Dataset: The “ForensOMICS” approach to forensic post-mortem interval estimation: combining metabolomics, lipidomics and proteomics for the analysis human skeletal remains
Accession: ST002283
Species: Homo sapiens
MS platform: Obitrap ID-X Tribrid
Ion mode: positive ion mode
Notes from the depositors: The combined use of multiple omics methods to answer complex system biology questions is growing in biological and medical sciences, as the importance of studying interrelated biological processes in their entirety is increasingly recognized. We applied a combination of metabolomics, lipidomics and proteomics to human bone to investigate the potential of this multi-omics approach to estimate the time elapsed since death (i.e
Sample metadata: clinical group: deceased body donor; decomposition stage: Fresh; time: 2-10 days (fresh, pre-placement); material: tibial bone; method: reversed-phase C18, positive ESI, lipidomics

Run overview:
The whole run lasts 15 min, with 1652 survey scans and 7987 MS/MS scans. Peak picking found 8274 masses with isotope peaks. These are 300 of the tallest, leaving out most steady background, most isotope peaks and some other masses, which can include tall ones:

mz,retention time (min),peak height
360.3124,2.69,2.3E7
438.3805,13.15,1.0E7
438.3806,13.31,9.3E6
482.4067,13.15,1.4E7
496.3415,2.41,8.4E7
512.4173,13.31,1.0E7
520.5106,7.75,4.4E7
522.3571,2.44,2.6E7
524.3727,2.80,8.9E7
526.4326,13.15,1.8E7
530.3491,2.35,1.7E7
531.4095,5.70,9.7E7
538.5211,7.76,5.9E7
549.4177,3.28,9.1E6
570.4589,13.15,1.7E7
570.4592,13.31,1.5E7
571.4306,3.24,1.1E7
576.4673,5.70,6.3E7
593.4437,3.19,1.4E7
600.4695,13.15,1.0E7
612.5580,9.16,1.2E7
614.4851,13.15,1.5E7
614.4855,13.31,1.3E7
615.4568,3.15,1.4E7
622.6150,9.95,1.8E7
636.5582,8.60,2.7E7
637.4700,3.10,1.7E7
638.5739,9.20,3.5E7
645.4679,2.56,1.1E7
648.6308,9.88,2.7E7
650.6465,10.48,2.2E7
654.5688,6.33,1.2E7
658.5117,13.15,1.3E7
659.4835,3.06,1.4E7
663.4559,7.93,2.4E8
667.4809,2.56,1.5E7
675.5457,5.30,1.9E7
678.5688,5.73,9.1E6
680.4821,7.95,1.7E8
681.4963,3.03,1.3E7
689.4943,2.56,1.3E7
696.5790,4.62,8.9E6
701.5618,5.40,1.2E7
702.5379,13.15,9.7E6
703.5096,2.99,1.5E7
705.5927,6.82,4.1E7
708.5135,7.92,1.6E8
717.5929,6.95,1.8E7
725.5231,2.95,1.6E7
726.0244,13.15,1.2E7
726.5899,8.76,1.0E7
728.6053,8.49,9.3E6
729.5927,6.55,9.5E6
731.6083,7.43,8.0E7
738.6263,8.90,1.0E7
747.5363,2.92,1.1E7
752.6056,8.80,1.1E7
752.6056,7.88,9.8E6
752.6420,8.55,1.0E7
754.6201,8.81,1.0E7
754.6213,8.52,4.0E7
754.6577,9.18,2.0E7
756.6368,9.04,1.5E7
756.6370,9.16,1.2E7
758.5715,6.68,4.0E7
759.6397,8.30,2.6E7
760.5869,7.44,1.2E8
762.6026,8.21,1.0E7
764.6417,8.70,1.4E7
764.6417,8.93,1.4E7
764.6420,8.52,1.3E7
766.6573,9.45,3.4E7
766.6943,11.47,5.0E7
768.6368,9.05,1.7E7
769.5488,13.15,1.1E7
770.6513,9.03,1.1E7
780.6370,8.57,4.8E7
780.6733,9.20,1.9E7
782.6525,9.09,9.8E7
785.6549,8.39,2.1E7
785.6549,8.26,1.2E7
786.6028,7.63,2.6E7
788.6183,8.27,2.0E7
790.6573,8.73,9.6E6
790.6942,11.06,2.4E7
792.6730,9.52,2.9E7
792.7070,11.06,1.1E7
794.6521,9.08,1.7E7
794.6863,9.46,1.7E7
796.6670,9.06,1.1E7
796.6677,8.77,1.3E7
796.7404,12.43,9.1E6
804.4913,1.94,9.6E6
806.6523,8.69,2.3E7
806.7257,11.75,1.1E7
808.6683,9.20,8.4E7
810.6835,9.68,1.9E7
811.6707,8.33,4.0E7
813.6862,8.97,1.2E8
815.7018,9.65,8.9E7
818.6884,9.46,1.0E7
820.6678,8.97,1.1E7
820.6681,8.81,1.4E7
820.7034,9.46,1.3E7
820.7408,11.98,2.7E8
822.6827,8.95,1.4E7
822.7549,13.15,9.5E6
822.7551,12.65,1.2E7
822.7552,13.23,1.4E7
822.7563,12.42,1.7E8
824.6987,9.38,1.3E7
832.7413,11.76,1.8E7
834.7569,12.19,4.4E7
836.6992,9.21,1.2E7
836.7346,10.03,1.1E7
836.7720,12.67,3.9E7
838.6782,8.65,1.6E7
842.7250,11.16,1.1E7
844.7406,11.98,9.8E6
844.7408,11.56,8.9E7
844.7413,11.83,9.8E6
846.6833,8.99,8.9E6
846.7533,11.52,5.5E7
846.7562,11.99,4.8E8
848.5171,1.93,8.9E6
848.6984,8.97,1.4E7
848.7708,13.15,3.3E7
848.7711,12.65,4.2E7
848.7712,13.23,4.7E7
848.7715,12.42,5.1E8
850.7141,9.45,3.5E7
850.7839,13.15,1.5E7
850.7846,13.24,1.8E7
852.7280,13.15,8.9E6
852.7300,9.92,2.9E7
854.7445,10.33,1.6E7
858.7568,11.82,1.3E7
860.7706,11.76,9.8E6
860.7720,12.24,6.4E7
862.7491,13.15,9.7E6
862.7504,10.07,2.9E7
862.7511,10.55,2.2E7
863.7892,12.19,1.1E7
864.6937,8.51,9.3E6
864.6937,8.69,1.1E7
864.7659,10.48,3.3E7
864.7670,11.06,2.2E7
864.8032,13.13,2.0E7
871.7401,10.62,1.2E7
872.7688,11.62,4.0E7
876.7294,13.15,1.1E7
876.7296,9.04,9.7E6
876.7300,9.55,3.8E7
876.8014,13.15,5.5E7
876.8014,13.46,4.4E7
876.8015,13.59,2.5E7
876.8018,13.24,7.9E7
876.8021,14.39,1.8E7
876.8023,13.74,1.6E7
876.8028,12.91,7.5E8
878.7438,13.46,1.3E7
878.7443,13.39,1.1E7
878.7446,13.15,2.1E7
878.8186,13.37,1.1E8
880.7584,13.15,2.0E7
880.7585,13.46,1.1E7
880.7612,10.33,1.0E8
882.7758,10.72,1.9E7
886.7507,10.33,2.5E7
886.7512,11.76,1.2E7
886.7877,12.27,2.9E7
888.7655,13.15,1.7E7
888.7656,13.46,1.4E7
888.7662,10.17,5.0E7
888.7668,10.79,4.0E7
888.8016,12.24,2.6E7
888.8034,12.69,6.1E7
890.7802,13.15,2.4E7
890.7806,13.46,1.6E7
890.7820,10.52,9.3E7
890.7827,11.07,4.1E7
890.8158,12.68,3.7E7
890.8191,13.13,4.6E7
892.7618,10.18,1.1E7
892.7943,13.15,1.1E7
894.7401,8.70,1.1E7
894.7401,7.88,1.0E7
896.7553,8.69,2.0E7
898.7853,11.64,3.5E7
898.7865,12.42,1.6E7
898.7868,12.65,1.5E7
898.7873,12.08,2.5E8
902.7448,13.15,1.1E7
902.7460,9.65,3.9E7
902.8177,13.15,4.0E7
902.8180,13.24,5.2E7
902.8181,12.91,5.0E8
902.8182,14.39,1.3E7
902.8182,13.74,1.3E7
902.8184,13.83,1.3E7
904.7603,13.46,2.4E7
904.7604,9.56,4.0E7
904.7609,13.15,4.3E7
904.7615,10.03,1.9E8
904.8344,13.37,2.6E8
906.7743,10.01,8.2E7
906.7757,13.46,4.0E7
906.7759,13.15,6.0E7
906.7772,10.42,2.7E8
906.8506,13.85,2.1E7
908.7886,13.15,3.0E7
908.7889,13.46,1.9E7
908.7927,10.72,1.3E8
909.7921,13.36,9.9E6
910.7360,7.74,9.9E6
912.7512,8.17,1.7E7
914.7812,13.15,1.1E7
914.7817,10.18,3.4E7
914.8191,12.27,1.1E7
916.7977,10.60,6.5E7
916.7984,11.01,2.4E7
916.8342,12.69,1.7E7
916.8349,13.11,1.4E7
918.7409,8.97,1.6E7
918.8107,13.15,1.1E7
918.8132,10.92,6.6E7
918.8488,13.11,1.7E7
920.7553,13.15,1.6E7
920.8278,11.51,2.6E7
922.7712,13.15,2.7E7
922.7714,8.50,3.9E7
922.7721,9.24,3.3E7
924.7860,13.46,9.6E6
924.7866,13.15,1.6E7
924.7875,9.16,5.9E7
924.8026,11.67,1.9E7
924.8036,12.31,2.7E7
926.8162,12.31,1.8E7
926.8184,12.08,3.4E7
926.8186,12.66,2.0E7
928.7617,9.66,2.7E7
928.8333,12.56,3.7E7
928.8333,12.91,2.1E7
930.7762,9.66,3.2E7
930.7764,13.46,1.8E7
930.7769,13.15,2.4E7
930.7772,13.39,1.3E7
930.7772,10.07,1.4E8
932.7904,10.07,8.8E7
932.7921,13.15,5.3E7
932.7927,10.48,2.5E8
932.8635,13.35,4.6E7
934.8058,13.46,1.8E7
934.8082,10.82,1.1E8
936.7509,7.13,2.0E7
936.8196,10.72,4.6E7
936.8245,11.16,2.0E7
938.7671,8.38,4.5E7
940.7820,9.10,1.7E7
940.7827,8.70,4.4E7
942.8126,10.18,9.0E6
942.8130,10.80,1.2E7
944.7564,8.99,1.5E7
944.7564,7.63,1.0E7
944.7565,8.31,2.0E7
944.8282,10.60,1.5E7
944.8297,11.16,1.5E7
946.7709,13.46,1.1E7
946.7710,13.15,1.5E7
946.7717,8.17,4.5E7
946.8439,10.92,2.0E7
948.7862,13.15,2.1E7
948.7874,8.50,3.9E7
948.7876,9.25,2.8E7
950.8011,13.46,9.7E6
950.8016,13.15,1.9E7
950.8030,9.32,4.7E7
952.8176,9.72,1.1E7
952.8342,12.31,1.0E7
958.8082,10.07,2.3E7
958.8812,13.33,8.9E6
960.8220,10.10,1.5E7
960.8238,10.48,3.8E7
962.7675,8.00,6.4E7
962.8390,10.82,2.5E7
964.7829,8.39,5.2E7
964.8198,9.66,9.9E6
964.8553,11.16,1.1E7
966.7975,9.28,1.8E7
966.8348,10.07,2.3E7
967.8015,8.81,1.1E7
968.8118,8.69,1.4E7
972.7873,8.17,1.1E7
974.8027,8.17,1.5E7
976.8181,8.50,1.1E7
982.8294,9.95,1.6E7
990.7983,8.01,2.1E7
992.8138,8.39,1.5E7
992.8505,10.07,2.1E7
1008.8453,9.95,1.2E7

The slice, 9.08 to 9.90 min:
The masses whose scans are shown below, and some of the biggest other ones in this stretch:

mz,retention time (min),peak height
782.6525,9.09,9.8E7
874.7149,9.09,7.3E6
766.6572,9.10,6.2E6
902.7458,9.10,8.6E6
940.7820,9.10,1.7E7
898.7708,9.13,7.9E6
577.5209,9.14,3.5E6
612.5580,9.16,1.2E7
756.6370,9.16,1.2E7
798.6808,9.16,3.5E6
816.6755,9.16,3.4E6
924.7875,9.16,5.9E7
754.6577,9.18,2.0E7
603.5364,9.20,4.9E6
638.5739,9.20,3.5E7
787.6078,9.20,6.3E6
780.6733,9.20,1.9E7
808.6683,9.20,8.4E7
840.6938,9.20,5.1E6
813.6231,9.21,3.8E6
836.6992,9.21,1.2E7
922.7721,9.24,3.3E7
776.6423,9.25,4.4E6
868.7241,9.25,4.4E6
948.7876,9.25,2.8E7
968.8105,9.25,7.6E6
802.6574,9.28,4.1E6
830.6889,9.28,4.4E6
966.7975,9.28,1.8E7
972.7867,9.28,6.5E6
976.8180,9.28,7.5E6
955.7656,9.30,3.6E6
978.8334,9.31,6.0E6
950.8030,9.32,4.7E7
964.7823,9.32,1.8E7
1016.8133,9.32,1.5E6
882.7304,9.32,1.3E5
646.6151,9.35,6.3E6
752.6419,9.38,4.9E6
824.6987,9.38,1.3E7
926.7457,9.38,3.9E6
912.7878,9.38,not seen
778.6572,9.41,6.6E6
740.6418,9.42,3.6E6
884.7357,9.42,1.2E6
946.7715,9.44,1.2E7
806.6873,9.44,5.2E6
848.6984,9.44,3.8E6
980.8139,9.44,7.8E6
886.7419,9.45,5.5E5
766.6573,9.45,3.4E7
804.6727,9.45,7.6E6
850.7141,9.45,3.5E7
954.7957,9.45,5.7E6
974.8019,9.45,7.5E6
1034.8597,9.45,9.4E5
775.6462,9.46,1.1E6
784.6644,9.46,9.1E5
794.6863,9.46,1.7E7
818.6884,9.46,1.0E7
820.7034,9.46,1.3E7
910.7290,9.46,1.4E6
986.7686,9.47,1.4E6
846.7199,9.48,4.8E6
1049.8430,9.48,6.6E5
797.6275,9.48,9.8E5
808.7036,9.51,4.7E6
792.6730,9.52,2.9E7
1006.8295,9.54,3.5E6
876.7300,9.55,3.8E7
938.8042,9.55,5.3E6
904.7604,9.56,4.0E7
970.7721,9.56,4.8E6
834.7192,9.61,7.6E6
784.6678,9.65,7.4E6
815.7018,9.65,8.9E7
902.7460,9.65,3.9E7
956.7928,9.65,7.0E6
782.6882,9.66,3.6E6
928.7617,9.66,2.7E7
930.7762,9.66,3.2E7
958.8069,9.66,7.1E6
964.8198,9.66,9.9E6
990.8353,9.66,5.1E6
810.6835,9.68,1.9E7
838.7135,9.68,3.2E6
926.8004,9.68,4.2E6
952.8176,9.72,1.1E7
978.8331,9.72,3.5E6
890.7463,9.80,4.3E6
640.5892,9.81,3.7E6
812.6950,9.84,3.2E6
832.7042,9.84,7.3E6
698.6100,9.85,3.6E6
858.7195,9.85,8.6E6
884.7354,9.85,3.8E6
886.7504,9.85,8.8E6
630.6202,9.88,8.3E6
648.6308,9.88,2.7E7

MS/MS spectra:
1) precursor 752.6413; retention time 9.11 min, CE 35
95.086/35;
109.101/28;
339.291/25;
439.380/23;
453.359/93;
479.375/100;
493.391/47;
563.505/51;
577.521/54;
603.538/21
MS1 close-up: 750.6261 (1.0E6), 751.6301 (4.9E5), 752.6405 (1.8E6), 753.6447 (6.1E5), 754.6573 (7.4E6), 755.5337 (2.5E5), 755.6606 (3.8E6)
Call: Ion formula C45H86NO7+; adduct and structure open. Estimated probability 0.92. Class: Glycerolipids.
Peaks: 95.086 = C7H11+; 109.101 = C8H13+; 339.291 = C21H39O3+; 439.380 = C27H51O4+; 453.359 = C27H49O5+; 479.375 = C29H51O5+; 493.391 = C30H53O5+; 563.505 = C36H67O4+; 577.521 = C37H69O4+

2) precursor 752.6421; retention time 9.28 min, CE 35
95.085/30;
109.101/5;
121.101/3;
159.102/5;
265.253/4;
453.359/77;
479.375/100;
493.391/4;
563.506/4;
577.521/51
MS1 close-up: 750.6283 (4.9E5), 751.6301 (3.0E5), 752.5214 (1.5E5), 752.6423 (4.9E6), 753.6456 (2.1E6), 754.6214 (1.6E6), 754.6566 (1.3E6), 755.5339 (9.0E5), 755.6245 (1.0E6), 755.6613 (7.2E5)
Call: Ion formula probably C45H86NO7+.
Peaks: 95.085 = C7H11+; 109.101 = C8H13+; 159.102 = C8H15O3+; 453.359 = C27H49O5+; 479.375 = C29H51O5+; 493.391 = C30H53O5+; 563.506 = C36H67O4+; 577.521 = C37H69O4+

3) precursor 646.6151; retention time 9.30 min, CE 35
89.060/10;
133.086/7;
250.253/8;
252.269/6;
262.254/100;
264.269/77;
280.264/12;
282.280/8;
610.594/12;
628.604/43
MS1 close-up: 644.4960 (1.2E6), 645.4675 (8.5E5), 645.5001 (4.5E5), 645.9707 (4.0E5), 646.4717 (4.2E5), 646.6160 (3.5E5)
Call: Lipid Cer 42:3;O2 (C42H79NO3, [M+H]+); chains and positions are not fixed. Estimated probability 0.98.
Peaks: 250.253 = C17H32N+; 252.269 = C17H34N+; 262.254 = C18H32N+; 264.269 = C18H34N+; 280.264 = C18H34NO+; 282.280 = C18H36NO+; 610.594 = C42H76NO+ (loss of 2 H2O); 628.604 = C42H78NO2+ (loss of H2O)

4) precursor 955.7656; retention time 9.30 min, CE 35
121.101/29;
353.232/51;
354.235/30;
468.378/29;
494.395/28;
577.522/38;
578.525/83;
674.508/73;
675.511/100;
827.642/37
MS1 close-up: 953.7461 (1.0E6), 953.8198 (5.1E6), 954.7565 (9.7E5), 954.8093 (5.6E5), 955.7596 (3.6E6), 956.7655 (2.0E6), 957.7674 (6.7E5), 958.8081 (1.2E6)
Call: No annotation.

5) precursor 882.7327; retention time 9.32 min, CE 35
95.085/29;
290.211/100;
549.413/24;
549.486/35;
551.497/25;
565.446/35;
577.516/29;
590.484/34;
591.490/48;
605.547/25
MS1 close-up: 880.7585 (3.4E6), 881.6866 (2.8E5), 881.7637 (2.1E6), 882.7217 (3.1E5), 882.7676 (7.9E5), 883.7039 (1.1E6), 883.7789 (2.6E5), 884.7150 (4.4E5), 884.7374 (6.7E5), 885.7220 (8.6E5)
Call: Fragments with one fitting formula: 95.085 C7H11+.

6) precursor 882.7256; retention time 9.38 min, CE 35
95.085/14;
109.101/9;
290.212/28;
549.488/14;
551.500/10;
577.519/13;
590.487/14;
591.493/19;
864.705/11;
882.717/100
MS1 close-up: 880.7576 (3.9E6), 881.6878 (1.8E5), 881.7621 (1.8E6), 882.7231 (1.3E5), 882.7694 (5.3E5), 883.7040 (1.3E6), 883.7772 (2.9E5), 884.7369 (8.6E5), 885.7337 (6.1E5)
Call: Fragments with one fitting formula: 109.101 C8H13+, 95.085 C7H11+. The spectrum may be mixed.

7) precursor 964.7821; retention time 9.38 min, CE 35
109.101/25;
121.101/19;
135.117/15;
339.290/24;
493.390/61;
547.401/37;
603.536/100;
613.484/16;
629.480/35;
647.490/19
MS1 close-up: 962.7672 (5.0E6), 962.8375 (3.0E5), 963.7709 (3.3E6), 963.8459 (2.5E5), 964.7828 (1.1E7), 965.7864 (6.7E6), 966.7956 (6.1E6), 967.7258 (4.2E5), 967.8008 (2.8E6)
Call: Fragments with one fitting formula: 109.101 C8H13+.

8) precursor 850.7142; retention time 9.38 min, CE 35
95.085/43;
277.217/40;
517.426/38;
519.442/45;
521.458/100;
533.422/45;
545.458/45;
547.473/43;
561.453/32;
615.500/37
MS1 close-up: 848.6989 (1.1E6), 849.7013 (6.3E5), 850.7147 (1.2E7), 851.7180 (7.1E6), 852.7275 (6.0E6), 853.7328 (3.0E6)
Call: Ion formula probably C51H96NO8+.
Peaks: 95.085 = C7H11+; 277.217 = C18H29O2+; 517.426 = C33H57O4+; 519.442 = C33H59O4+; 521.458 = C33H61O4+; 533.422 = C33H57O5+; 545.458 = C35H61O4+; 547.473 = C35H63O4+; 561.453 = C35H61O5+

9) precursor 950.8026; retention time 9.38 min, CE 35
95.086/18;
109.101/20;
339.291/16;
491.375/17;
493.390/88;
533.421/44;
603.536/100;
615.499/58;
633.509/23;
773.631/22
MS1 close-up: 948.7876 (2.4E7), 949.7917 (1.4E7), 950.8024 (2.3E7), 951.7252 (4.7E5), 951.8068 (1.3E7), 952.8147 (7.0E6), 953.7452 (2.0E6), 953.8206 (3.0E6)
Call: Ion formula probably C57H108NO9+.
Peaks: 95.086 = C7H11+; 109.101 = C8H13+; 339.291 = C21H39O3+; 491.375 = C30H51O5+; 493.390 = C30H53O5+; 533.421 = C33H57O5+; 603.536 = C39H71O4+; 633.509 = C39H69O6+

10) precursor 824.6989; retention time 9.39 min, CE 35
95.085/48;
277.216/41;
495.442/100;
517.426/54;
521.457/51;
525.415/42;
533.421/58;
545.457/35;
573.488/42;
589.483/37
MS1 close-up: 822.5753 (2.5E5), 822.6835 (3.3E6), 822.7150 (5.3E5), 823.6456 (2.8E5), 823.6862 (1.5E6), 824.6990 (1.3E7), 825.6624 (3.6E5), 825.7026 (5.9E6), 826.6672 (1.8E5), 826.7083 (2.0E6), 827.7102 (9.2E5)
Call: Ion formula probably C49H94NO8+.
Peaks: 95.085 = C7H11+; 277.216 = C18H29O2+; 495.442 = C31H59O4+; 521.457 = C33H61O4+; 525.415 = C31H57O6+

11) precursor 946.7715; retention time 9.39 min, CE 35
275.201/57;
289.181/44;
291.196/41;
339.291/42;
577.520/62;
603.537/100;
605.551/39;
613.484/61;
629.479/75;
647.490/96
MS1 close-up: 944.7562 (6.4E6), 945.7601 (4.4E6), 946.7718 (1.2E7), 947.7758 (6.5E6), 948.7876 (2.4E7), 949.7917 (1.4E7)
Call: Ion formula probably C55H105NNaO9+. Another ion of the same compound would help confirm this. Estimated probability 0.79.
Peaks: 275.201 = C18H27O2+; 289.181 = C18H25O3+; 291.196 = C18H27O3+; 339.291 = C21H39O3+; 577.520 = C37H69O4+; 603.537 = C39H71O4+

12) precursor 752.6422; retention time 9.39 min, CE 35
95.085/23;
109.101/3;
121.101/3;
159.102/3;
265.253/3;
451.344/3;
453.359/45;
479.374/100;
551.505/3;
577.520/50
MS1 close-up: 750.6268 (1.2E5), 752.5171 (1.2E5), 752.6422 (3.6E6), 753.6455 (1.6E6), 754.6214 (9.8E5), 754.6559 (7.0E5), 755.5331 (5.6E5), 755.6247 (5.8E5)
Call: Ion formula probably C45H86NO7+.
Peaks: 95.085 = C7H11+; 453.359 = C27H49O5+; 479.374 = C29H51O5+; 577.520 = C37H69O4+

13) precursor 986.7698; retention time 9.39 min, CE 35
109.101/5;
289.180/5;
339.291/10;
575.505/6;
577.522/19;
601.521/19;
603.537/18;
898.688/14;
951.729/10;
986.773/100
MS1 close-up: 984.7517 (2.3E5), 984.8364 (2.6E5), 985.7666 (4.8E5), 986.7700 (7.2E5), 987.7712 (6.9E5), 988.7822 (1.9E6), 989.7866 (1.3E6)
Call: Neutral losses: H2O + NH3 to 951.729. Fragments with one fitting formula: 109.101 C8H13+.

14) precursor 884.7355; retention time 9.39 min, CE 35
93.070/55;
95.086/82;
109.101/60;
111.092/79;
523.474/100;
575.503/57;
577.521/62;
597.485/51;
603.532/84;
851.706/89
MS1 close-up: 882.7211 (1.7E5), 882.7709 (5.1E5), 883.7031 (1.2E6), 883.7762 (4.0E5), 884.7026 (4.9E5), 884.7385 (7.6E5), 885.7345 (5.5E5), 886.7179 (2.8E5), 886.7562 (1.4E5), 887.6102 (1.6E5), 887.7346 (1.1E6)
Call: Ion formula probably C55H98NO7+. Another ion of the same compound would help confirm this. Estimated probability 0.71.
Peaks: 93.070 = C7H9+; 95.086 = C7H11+; 109.101 = C8H13+; 523.474 = C33H63O4+; 575.503 = C37H67O4+; 577.521 = C37H69O4+

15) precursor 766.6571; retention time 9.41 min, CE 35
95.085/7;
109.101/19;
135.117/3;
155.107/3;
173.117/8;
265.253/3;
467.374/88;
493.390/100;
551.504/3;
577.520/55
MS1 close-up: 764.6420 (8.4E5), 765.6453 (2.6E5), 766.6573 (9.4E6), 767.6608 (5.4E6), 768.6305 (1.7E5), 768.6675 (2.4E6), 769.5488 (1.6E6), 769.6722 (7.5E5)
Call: Ion formula probably C46H88NO7+.
Peaks: 95.085 = C7H11+; 109.101 = C8H13+; 173.117 = C9H17O3+; 467.374 = C28H51O5+; 493.390 = C30H53O5+; 577.520 = C37H69O4+

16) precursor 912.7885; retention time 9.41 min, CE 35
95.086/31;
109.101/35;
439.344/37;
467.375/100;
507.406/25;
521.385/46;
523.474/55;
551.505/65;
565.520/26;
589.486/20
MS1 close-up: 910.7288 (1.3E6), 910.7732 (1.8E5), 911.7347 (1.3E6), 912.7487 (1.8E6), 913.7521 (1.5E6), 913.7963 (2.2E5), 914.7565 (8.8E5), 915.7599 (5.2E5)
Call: Fragments with one fitting formula: 109.101 C8H13+, 95.086 C7H11+.

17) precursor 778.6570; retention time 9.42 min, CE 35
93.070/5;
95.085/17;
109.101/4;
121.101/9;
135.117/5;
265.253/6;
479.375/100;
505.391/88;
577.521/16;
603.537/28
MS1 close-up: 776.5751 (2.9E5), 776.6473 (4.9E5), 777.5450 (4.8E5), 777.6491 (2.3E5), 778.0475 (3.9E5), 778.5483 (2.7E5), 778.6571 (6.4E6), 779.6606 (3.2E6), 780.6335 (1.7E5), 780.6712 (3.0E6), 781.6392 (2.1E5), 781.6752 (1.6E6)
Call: Ion formula probably C47H88NO7+.
Peaks: 93.070 = C7H9+; 95.085 = C7H11+; 265.253 = C18H33O+; 479.375 = C29H51O5+; 505.391 = C31H53O5+; 577.521 = C37H69O4+; 603.537 = C39H71O4+

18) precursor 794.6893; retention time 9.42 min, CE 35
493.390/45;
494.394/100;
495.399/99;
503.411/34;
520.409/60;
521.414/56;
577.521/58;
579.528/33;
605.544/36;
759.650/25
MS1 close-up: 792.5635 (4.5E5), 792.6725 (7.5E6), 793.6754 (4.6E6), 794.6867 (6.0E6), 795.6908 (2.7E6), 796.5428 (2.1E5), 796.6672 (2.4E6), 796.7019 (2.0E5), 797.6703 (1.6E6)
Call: Ion formula probably C48H92NO7+.

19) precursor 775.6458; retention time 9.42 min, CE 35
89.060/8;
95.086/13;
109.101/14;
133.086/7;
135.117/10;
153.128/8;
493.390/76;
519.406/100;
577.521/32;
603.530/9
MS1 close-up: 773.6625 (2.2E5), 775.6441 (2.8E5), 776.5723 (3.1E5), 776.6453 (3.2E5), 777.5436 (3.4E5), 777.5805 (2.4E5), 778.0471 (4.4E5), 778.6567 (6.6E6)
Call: Fragments with one fitting formula: 153.128 C10H17O+, 133.086 C6H13O3+, 109.101 C8H13+, 95.086 C7H11+, 89.060 C4H9O2+.

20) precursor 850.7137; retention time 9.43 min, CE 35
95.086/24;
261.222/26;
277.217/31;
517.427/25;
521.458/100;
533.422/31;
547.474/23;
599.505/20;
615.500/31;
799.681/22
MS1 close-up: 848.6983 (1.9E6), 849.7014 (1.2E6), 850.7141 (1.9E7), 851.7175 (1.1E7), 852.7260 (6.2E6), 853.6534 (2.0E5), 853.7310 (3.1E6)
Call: Ion formula probably C51H96NO8+.
Peaks: 95.086 = C7H11+; 261.222 = C18H29O+; 277.217 = C18H29O2+; 517.427 = C33H57O4+; 521.458 = C33H61O4+; 533.422 = C33H57O5+; 547.474 = C35H63O4+

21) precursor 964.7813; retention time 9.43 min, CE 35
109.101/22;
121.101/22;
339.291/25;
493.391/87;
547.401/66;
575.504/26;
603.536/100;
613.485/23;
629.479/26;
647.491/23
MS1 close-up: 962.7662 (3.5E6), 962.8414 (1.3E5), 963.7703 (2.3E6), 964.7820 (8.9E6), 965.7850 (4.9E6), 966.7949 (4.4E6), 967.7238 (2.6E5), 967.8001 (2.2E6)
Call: Fragments with one fitting formula: 109.101 C8H13+.

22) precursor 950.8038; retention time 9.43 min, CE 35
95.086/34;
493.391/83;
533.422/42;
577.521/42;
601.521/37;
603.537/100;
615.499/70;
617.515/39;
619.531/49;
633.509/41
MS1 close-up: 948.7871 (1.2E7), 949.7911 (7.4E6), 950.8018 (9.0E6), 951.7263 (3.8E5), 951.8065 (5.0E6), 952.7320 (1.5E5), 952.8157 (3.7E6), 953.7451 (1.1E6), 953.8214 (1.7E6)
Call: Ion formula probably C57H108NO9+.
Peaks: 95.086 = C7H11+; 493.391 = C30H53O5+; 533.422 = C33H57O5+; 577.521 = C37H69O4+; 601.521 = C39H69O4+; 603.537 = C39H71O4+; 617.515 = C39H69O5+; 619.531 = C39H71O5+; 633.509 = C39H69O6+

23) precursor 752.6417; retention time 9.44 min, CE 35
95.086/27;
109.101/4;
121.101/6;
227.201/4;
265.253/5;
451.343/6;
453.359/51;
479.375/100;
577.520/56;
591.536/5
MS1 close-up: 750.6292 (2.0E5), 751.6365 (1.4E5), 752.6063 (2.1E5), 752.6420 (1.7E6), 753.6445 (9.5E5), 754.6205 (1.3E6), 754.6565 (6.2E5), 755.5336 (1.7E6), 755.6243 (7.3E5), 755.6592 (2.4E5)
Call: Ion formula probably C45H86NO7+.
Peaks: 95.086 = C7H11+; 109.101 = C8H13+; 227.201 = C14H27O2+; 265.253 = C18H33O+; 451.343 = C27H47O5+; 453.359 = C27H49O5+; 479.375 = C29H51O5+; 577.520 = C37H69O4+; 591.536 = C38H71O4+

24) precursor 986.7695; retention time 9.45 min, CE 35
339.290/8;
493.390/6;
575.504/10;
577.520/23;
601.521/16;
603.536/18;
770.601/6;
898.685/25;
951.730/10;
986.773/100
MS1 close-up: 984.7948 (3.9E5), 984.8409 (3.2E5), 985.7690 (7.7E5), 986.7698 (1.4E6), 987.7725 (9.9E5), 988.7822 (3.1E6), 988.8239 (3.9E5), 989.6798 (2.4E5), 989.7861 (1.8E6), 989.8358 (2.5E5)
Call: Neutral losses: H2O + NH3 to 951.730.

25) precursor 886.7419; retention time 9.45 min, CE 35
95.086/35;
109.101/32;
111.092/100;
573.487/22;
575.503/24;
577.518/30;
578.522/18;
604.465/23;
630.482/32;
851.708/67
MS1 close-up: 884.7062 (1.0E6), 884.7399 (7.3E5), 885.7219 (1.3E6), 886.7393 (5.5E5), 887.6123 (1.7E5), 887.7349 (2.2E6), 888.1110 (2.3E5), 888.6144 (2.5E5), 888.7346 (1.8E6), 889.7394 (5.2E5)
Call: Fragments with one fitting formula: 111.092 C6H11N2+, 109.101 C8H13+, 95.086 C7H11+.

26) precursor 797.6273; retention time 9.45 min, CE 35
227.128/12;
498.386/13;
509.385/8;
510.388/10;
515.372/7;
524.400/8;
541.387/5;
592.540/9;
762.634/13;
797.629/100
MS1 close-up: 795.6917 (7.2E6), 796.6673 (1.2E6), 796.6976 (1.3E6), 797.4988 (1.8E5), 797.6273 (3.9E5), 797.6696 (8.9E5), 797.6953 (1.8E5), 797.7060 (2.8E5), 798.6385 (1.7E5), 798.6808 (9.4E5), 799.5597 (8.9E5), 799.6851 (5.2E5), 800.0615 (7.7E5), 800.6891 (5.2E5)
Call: Ion formula probably C48H86NaO7+. Estimated probability 0.81. Class: Glycerolipids. A better scan would help confirm this. The spectrum may be mixed.
Peaks: 227.128 = C12H19O4+; 509.385 = C30H53O6+; 541.387 = C32H54NaO5+; 797.629 = precursor

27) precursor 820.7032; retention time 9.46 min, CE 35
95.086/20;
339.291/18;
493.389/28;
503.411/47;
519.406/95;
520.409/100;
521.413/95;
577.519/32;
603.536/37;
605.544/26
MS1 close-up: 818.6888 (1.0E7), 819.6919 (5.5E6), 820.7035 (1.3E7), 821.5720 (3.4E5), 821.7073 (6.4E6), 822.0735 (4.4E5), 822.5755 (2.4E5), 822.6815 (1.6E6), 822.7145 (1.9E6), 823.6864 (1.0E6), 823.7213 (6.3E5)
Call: Ion formula probably C50H94NO7+. Estimated probability 0.86.
Peaks: 95.086 = C7H11+; 339.291 = C21H39O3+; 493.389 = C30H53O5+; 503.411 = C32H55O4+; 519.406 = C32H55O5+; 577.519 = C37H69O4+; 603.536 = C39H71O4+

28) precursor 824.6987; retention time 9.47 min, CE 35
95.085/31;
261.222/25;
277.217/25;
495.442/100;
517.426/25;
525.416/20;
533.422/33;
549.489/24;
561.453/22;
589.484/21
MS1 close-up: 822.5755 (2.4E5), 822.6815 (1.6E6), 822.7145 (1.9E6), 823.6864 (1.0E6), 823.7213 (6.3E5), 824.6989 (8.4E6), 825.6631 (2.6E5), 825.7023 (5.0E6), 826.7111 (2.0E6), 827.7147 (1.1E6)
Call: Ion formula probably C49H94NO8+.
Peaks: 95.085 = C7H11+; 261.222 = C18H29O+; 277.217 = C18H29O2+; 495.442 = C31H59O4+; 525.416 = C31H57O6+; 549.489 = C35H65O4+

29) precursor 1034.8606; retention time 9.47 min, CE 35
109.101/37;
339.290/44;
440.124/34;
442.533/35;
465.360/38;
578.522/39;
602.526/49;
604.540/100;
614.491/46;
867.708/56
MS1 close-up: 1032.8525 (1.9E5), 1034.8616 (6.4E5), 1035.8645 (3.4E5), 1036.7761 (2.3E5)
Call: Fragments with one fitting formula: 109.101 C8H13+.

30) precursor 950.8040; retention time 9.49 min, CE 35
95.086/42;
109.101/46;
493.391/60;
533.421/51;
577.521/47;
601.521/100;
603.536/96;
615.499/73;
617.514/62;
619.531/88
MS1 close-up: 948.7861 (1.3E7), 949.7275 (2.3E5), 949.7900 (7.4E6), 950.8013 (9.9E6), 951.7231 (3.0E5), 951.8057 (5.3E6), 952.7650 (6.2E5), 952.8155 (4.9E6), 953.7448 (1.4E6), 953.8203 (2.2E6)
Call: Ion formula probably C57H108NO9+. Another ion of the same compound would help confirm this. Estimated probability 0.63.
Peaks: 95.086 = C7H11+; 109.101 = C8H13+; 493.391 = C30H53O5+; 533.421 = C33H57O5+; 577.521 = C37H69O4+; 601.521 = C39H69O4+; 603.536 = C39H71O4+; 617.514 = C39H69O5+; 619.531 = C39H71O5+

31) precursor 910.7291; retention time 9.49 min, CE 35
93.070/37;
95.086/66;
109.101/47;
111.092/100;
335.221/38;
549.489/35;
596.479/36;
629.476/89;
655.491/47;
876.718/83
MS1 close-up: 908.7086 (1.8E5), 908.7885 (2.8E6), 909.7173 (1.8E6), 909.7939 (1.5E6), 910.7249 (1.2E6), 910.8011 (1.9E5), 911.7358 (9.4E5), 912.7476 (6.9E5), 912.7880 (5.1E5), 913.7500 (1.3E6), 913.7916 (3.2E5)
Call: Fragments with one fitting formula: 111.092 C6H11N2+, 109.101 C8H13+, 95.086 C7H11+, 93.070 C7H9+.

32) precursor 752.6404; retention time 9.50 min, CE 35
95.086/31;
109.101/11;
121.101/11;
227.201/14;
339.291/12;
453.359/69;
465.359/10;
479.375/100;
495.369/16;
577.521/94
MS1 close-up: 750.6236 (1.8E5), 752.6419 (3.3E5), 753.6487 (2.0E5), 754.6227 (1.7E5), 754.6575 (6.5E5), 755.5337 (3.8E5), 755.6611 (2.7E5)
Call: Ion formula probably C45H86NO7+.
Peaks: 95.086 = C7H11+; 109.101 = C8H13+; 227.201 = C14H27O2+; 339.291 = C21H39O3+; 453.359 = C27H49O5+; 465.359 = C28H49O5+; 479.375 = C29H51O5+; 495.369 = C29H51O6+; 577.521 = C37H69O4+

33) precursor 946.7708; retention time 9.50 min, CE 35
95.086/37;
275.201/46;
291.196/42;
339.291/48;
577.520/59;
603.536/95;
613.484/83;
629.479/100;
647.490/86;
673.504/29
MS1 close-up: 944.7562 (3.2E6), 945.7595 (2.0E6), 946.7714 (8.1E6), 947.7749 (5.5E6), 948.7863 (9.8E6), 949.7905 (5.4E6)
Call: Ion formula probably C57H104NO9+.
Peaks: 95.086 = C7H11+; 275.201 = C18H27O2+; 291.196 = C18H27O3+; 339.291 = C21H39O3+; 577.520 = C37H69O4+; 603.536 = C39H71O4+; 613.484 = C39H65O5+; 629.479 = C39H65O6+; 647.490 = C39H67O7+; 673.504 = C41H69O7+

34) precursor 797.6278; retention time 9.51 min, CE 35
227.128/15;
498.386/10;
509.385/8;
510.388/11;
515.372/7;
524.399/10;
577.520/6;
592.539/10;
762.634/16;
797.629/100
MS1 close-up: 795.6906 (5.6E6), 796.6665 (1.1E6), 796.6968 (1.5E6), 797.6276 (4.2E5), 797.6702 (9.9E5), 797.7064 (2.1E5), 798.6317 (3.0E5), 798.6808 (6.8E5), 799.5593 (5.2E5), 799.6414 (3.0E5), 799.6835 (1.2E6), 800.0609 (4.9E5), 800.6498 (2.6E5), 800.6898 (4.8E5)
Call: Ion formula probably C48H86NaO7+. A better scan would help confirm this. Estimated probability 0.81. The spectrum may be mixed.
Peaks: 227.128 = C12H19O4+; 509.385 = C30H53O6+; 577.520 = C37H69O4+; 797.629 = precursor

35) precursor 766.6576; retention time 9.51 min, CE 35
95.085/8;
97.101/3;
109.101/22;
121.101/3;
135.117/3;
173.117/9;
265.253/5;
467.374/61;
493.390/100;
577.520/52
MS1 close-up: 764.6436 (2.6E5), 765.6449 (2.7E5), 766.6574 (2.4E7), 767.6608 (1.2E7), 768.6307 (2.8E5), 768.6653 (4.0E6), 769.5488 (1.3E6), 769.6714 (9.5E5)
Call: Ion formula probably C46H88NO7+.
Peaks: 95.085 = C7H11+; 109.101 = C8H13+; 173.117 = C9H17O3+; 265.253 = C18H33O+; 467.374 = C28H51O5+; 493.390 = C30H53O5+; 577.520 = C37H69O4+

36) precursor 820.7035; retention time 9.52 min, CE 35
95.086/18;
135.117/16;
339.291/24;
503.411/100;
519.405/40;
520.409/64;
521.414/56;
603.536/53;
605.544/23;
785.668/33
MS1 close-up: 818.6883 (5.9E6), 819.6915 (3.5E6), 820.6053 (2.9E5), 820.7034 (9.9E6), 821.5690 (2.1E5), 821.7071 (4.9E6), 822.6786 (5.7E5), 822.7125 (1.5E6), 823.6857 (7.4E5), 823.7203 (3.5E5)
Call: Ion formula C50H94NO7+; adduct and structure open. Estimated probability 0.97. Class: Glycerolipids.
Peaks: 95.086 = C7H11+; 339.291 = C24H37N+•; 503.411 = C32H55O4+; 519.405 = C32H55O5+; 603.536 = C39H71O4+; 785.668 = C50H89O6+ (loss of H2O + NH3)

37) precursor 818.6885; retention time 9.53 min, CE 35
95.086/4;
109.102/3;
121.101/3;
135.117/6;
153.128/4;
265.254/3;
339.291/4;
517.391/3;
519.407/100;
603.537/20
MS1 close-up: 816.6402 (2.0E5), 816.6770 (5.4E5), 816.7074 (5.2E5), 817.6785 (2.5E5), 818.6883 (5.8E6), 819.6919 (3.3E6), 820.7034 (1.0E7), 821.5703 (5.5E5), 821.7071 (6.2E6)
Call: Ion formula probably C50H92NO7+.
Peaks: 95.086 = C7H11+; 519.407 = C32H55O5+; 603.537 = C39H71O4+

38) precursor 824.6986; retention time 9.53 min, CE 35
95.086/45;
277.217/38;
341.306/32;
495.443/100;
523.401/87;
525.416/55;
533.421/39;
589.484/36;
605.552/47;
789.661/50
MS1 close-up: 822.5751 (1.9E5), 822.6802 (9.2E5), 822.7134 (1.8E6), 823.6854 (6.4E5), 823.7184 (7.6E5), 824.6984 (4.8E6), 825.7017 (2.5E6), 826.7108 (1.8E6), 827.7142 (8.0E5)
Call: Ion formula probably C49H94NO8+.
Peaks: 95.086 = C7H11+; 277.217 = C18H29O2+; 341.306 = C21H41O3+; 495.443 = C31H59O4+; 523.401 = C31H55O6+; 525.416 = C31H57O6+; 605.552 = C39H73O4+; 789.661 = C49H89O7+ (loss of H2O + NH3)

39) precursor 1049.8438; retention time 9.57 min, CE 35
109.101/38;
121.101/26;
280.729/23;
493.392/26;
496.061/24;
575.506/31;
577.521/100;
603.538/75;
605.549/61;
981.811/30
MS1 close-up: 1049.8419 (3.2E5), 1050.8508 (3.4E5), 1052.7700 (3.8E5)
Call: Fragments with one fitting formula: 109.101 C8H13+.

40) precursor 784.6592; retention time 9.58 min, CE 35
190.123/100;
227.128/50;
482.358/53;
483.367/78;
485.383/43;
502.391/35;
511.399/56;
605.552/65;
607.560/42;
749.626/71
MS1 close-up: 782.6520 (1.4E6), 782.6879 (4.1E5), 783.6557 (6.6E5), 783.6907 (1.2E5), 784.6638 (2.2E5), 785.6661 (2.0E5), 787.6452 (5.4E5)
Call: Unassigned.

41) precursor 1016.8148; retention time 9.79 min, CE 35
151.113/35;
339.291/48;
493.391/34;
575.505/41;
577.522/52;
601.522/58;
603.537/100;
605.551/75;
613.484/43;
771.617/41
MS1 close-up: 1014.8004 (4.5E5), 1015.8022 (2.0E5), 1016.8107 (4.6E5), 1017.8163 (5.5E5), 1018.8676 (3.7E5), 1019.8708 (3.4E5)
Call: Fragments with one fitting formula: 151.113 C10H15O+.

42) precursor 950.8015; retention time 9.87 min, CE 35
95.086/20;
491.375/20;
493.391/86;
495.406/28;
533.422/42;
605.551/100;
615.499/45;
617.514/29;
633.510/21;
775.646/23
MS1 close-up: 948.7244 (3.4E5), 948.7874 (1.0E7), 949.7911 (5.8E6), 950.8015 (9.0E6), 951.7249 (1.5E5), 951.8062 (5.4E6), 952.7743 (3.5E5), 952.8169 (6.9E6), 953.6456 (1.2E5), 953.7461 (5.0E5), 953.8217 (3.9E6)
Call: Ion formula probably C57H108NO9+.
Peaks: 95.086 = C7H11+; 491.375 = C30H51O5+; 493.391 = C30H53O5+; 495.406 = C30H55O5+; 533.422 = C33H57O5+; 605.551 = C39H73O4+; 617.514 = C39H69O5+; 633.510 = C39H69O6+; 775.646 = C48H87O7+

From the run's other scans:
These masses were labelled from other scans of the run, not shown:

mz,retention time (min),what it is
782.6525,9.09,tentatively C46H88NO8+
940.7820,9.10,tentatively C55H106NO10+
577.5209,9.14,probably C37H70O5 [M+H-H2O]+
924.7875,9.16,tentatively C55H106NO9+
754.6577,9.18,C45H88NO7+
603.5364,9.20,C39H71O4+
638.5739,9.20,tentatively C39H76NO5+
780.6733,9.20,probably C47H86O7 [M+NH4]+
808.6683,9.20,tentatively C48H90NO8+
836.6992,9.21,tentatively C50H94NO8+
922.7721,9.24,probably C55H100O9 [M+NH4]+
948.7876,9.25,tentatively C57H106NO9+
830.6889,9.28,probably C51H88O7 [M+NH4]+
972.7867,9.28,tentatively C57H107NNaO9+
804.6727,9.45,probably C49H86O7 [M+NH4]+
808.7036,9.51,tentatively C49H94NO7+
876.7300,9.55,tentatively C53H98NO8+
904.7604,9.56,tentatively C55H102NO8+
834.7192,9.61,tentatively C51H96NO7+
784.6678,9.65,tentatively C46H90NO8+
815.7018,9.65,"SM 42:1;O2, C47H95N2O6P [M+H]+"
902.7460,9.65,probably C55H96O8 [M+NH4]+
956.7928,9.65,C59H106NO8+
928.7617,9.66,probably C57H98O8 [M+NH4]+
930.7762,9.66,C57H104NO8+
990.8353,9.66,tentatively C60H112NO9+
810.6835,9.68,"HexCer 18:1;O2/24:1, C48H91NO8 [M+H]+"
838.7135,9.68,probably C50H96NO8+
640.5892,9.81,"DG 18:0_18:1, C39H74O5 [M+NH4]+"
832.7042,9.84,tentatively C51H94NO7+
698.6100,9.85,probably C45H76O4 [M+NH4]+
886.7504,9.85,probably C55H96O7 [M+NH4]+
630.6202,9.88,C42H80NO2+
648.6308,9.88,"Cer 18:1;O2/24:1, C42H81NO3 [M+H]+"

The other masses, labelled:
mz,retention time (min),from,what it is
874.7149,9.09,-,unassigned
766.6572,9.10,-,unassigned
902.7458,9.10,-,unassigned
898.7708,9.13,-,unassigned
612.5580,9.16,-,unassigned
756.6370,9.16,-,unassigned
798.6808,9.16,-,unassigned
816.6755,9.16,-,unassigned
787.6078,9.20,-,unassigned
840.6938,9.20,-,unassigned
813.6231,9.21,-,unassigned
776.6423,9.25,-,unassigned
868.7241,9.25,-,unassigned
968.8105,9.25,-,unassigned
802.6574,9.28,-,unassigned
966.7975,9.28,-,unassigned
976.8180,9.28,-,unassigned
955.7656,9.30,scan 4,unassigned
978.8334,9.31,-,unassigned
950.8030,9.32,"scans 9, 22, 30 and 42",tentatively C57H108NO9+
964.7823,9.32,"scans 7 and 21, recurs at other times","unassigned (perhaps background, or a peak's tail)"
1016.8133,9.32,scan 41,unassigned
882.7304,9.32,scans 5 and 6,unassigned
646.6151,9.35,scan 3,"Cer 42:3;O2, C42H79NO3 [M+H]+"
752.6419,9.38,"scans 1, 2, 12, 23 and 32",C45H86NO7+
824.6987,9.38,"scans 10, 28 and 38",tentatively C49H94NO8+
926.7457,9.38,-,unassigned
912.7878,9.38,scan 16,unassigned
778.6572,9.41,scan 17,tentatively C47H88NO7+
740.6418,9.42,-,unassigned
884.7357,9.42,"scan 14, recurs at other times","tentatively C55H98NO7+ (perhaps background, or a peak's tail)"
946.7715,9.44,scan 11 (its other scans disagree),tentatively C55H105NNaO9+
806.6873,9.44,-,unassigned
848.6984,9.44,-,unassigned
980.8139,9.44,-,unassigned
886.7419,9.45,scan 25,unassigned
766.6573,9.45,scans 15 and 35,tentatively C46H88NO7+
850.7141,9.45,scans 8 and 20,tentatively C51H96NO8+
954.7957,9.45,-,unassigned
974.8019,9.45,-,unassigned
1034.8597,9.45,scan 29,unassigned
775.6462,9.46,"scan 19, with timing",probably [M+H]+ of the molecule that gives 797.6275 (tentatively C48H86O7)
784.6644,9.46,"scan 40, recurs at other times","unassigned (perhaps background, or a peak's tail)"
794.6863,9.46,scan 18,tentatively C48H92NO7+
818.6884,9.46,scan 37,tentatively C50H92NO7+
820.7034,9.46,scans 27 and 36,tentatively C50H94NO7+
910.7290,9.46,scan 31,unassigned
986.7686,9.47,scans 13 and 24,unassigned
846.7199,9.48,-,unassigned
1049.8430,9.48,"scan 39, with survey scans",probably an isotope peak of 1048.8401
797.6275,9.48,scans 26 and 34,"tentatively C48H86NaO7+ (the spectrum may be mixed), which with 775.6462 and 792.6730 fits [M+Na]+ of C48H86O7"
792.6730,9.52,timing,probably [M+NH4]+ of the molecule that gives 797.6275 (tentatively C48H86O7)
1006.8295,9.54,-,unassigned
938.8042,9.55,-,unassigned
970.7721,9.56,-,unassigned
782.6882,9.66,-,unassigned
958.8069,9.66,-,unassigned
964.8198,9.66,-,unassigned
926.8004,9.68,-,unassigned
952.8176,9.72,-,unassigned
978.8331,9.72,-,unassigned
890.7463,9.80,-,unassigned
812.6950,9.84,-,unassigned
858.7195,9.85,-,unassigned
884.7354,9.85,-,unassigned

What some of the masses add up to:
- At 9.48 min, 3 masses probably come from one molecule, C48H86O7: 797.6275 [M+Na]+, 775.6462 [M+H]+ and 792.6730 [M+NH4]+.